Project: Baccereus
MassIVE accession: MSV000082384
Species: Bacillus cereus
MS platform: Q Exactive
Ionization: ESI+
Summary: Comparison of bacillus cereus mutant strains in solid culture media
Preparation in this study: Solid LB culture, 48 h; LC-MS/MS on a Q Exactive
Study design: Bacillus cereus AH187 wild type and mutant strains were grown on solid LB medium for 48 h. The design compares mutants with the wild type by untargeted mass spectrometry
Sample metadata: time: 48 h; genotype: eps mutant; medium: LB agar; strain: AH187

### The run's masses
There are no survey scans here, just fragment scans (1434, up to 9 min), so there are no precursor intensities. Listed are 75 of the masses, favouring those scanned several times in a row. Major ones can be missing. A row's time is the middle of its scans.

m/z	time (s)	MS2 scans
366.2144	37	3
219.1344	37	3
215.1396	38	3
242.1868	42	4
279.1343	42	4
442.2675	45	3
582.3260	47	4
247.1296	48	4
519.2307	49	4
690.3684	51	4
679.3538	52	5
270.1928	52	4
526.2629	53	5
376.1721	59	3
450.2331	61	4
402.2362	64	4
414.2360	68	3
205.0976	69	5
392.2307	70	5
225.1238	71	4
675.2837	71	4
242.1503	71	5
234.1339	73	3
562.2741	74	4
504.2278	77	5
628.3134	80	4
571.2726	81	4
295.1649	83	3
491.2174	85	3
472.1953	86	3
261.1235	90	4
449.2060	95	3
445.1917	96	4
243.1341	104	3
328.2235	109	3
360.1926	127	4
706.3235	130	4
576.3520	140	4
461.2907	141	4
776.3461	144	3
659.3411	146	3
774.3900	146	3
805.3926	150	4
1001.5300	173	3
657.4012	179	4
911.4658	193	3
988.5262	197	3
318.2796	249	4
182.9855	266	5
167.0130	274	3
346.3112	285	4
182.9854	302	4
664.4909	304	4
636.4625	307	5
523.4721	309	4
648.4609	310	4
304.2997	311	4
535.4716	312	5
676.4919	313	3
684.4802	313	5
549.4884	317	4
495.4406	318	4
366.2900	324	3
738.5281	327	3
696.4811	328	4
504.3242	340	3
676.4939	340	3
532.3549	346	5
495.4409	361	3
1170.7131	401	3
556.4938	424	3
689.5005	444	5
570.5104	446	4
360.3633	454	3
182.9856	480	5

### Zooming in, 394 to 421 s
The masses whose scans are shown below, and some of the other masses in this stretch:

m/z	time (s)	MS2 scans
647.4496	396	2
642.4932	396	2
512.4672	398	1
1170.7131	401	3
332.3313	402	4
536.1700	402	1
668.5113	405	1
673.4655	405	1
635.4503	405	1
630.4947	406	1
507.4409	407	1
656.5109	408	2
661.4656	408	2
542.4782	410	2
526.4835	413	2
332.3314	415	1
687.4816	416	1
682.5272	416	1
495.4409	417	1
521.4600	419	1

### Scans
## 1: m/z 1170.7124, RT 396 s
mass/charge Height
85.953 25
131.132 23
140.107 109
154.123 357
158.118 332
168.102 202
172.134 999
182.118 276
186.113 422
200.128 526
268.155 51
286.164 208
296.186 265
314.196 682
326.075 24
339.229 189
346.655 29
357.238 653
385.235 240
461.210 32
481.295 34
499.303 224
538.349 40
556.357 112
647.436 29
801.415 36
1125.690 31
Likely formula C57H96N6O18 ([M+NH4]+, ion C57H100N7O18+).
Fragment ions: 140.107 = C8H14NO+; 154.123 = C9H16NO+; 158.118 = C8H16NO2+; 168.102 = C9H14NO2+; 172.134 = C9H18NO2+; 182.118 = C10H16NO2+; 186.113 = C9H16NO3+; 200.128 = C10H18NO3+; 268.155 = C14H22NO4+; 286.164 = C14H24NO5+; 296.186 = C16H26NO4+

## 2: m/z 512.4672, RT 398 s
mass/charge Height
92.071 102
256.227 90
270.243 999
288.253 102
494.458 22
Best ion formula, uncertain: C31H62NO4+.
Fragment ions: 92.071 = C3H10NO2+; 256.227 = C15H30NO2+; 270.243 = C16H32NO2+; 288.253 = C16H34NO3+

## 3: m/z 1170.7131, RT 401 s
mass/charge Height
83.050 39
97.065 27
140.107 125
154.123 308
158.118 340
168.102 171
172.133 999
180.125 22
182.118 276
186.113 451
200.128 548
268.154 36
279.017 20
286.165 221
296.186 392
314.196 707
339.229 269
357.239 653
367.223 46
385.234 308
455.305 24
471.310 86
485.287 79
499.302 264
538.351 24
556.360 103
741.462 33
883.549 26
Likely formula C57H96N6O18 ([M+NH4]+, ion C57H100N7O18+).
Fragment ions: 140.107 = C8H14NO+; 154.123 = C9H16NO+; 158.118 = C8H16NO2+; 168.102 = C9H14NO2+; 172.133 = C9H18NO2+; 182.118 = C10H16NO2+; 186.113 = C9H16NO3+; 200.128 = C10H18NO3+; 296.186 = C16H26NO4+

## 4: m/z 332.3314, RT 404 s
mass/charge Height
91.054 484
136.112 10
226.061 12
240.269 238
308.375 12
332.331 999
Benzyl-dimethyl-tetradecylammonium, CCCCCCCCCCCCCC[N+](C)(C)Cc1ccccc1 or a close isomer (C23H42N, [M]+). Class: Benzene and substituted derivatives.
Fragment ions: 91.054 = C7H7+; 240.269 = C16H34N+ loss of C7H8; 332.331 = C23H42N+ precursor

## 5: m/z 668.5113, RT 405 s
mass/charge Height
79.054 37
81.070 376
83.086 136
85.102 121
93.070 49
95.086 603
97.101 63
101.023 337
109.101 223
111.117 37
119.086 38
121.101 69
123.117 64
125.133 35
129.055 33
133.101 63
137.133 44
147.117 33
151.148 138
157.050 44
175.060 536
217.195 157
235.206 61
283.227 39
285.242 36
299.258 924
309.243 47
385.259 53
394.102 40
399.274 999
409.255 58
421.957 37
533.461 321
Composition C38H70NO8+; not identified further.
Fragment ions: 81.070 = C6H9+; 83.086 = C6H11+; 85.102 = C6H13+; 93.070 = C7H9+; 95.086 = C7H11+; 97.101 = C7H13+; 101.023 = C4H5O3+; 109.101 = C8H13+; 121.101 = C9H13+; 123.117 = C9H15+; 133.101 = C10H13+; 137.133 = C10H17+; 151.148 = C11H19+; 157.050 = C7H9O4+; 175.060 = C7H11O5+; 217.195 = C16H25+; 235.206 = C16H27O+; 299.258 = C18H35O3+; 309.243 = C19H33O3+; 385.259 = C21H37O6+; 399.274 = C22H39O6+; 533.461 = C37H59NO+•

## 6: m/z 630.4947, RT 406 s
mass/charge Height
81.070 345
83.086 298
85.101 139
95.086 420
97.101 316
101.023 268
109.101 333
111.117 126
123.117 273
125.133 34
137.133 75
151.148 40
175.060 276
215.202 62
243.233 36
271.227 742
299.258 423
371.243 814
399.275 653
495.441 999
Likely formula C35H64O8 ([M+NH4]+, ion C35H68NO8+).
Fragment ions: 81.070 = C6H9+; 83.086 = C6H11+; 85.101 = C6H13+; 95.086 = C7H11+; 97.101 = C7H13+; 101.023 = C4H5O3+; 109.101 = C8H13+; 111.117 = C8H15+; 123.117 = C9H15+; 137.133 = C10H17+; 151.148 = C11H19+; 175.060 = C7H11O5+; 271.227 = C16H31O3+; 299.258 = C18H35O3+; 371.243 = C20H35O6+; 399.275 = C22H39O6+; 495.441 = C31H59O4+ loss of C4H9NO4

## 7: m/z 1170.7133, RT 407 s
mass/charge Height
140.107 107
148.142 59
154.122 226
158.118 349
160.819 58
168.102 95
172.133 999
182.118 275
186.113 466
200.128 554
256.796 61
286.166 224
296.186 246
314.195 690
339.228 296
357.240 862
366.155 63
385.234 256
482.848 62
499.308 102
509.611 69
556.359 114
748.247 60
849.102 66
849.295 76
Likely formula C57H96N6O18 ([M+NH4]+, ion C57H100N7O18+).
Fragment ions: 140.107 = C8H14NO+; 154.122 = C9H16NO+; 158.118 = C8H16NO2+; 168.102 = C9H14NO2+; 172.133 = C9H18NO2+; 182.118 = C10H16NO2+; 186.113 = C9H16NO3+; 200.128 = C10H18NO3+

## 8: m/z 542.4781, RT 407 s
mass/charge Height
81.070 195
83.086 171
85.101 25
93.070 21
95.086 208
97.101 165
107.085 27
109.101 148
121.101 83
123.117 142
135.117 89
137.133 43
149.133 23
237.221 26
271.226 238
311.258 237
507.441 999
Level 3: DG 13:0_16:1 | C32H60O5 | [M+NH4]+.
Fragment ions: 81.070 = C6H9+; 83.086 = C6H11+; 95.086 = C7H11+; 97.101 = C7H13+; 109.101 = C8H13+; 121.101 = C9H13+; 123.117 = C9H15+; 135.117 = C10H15+; 137.133 = C10H17+; 271.226 = C16H31O3+; 311.258 = C19H35O3+; 507.441 = C32H59O4+ loss of H2O + NH3

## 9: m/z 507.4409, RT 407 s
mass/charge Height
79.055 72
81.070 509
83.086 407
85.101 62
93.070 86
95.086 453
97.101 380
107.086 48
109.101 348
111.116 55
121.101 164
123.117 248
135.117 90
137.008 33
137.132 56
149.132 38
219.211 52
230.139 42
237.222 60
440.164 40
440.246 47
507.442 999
Elutes with scan 8, and together they fit one molecule, C32H60O5, as [M+NH4]+ there and [M+H-H2O]+ here. That would make the ion C32H59O4+.
Fragment ions: 79.055 = C6H7+; 81.070 = C6H9+; 83.086 = C6H11+; 85.101 = C6H13+; 93.070 = C7H9+; 95.086 = C7H11+; 97.101 = C7H13+; 107.086 = C8H11+; 109.101 = C8H13+; 111.116 = C8H15+; 121.101 = C9H13+; 123.117 = C9H15+; 135.117 = C10H15+; 137.132 = C10H17+; 149.132 = C11H17+; 219.211 = C16H27+; 237.222 = C16H29O+; 507.442 = C32H59O4+ precursor

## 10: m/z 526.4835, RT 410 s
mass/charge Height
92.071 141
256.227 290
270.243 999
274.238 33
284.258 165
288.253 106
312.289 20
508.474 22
Composition C32H64NO4+; not identified further.
Fragment ions: 92.071 = C3H10NO2+; 256.227 = C15H30NO2+; 270.243 = C16H32NO2+; 284.258 = C17H34NO2+; 288.253 = C16H34NO3+

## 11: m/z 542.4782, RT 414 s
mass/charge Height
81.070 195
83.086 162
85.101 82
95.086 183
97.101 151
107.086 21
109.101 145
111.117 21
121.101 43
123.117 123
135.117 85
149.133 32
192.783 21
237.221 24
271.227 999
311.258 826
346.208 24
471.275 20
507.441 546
Lipid: DG 13:0_16:1 (C32H60O5, [M+NH4]+). Double-bond positions are not determined.
Fragment ions: 81.070 = C6H9+; 83.086 = C6H11+; 85.101 = C6H13+; 95.086 = C7H11+; 97.101 = C7H13+; 109.101 = C8H13+; 121.101 = C9H13+; 123.117 = C9H15+; 135.117 = C10H15+; 271.227 = C16H31O3+; 311.258 = C19H35O3+; 507.441 = C32H59O4+ loss of H2O + NH3

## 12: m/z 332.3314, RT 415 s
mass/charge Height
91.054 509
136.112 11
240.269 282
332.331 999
Benzyl-dimethyl-tetradecylammonium, CCCCCCCCCCCCCC[N+](C)(C)Cc1ccccc1 or a close isomer (C23H42N, [M]+).
Fragment ions: 91.054 = C7H7+; 240.269 = C16H34N+ loss of C7H8; 332.331 = C23H42N+ precursor
Structure candidates for C23H42N [M]+, most likely first: 0.49 Benzyl-dimethyl-tetradecylammonium, CCCCCCCCCCCCCC[N+](C)(C)Cc1ccccc1; 0.51 something else

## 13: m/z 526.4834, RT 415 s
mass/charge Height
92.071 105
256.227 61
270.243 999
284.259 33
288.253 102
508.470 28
Composition C32H64NO4+; not identified further.
Fragment ions: 92.071 = C3H10NO2+; 256.227 = C15H30NO2+; 270.243 = C16H32NO2+; 288.253 = C16H34NO3+

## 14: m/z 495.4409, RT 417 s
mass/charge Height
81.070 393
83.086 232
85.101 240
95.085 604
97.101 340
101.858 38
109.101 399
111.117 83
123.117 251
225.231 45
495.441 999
Best ion formula, uncertain: C31H59O4+.
Fragment ions: 81.070 = C6H9+; 83.086 = C6H11+; 85.101 = C6H13+; 95.085 = C7H11+; 97.101 = C7H13+; 109.101 = C8H13+; 111.117 = C8H15+; 123.117 = C9H15+; 495.441 = C31H59O4+ precursor

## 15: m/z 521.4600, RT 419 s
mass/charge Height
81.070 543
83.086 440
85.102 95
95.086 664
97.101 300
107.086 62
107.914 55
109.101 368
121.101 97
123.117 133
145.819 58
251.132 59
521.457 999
Likely formula C33H62O5 ([M+H-H2O]+, ion C33H61O4+). Class: Glycerolipids.
Fragment ions: 81.070 = C6H9+; 83.086 = C6H11+; 85.102 = C6H13+; 95.086 = C7H11+; 97.101 = C7H13+; 107.086 = C8H11+; 109.101 = C8H13+; 121.101 = C9H13+; 123.117 = C9H15+; 521.457 = C33H61O4+ precursor

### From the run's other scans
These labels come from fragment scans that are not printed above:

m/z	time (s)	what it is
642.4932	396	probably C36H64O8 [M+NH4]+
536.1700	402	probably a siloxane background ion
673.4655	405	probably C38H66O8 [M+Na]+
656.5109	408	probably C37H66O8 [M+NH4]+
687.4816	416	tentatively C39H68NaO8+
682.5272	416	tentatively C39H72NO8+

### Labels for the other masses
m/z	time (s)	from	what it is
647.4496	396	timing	probably [M+Na]+ of the molecule that gives 642.4932 (C36H64O8)
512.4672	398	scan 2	tentatively C31H62NO4+
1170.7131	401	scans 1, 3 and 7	probably C57H96N6O18 [M+NH4]+
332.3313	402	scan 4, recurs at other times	Benzyl-dimethyl-tetradecylammonium or an isomer, C23H42N [M]+, usually a lab contaminant (perhaps background, or a peak's tail)
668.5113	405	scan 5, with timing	probably [M+NH4]+ of the molecule that gives 673.4655 (C38H66O8)
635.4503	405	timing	probably [M+Na]+ of the molecule that gives 630.4947 (C35H64O8)
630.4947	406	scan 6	probably C35H64O8 [M+NH4]+
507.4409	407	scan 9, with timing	probably [M+H-H2O]+ of the molecule that gives 542.4782 (DG 13:0_16:1)
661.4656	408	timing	probably [M+Na]+ of the molecule that gives 656.5109 (C37H66O8)
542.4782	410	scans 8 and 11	DG 13:0_16:1, C32H60O5 [M+NH4]+
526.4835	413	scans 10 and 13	C32H64NO4+
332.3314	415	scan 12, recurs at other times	Benzyl-dimethyl-tetradecylammonium or an isomer, C23H42N [M]+, usually a lab contaminant (perhaps background, or a peak's tail)
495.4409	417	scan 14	tentatively C31H59O4+
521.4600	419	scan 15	probably C33H62O5 [M+H-H2O]+

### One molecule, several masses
- At 396 s, 2 masses probably come from one molecule, C36H64O8: 642.4932 [M+NH4]+ and 647.4496 [M+Na]+.
- At 405 s, 2 masses probably come from one molecule, C38H66O8: 673.4655 [M+Na]+ and 668.5113 [M+NH4]+.
- At 406 s, 2 masses probably come from one molecule, C35H64O8: 630.4947 [M+NH4]+ and 635.4503 [M+Na]+.
- At 408 s, 2 masses probably come from one molecule, C37H66O8: 656.5109 [M+NH4]+ and 661.4656 [M+Na]+.
- At 410 s, 2 masses probably come from one molecule, DG 13:0_16:1 (C32H60O5): 542.4782 [M+NH4]+ and 507.4409 [M+H-H2O]+.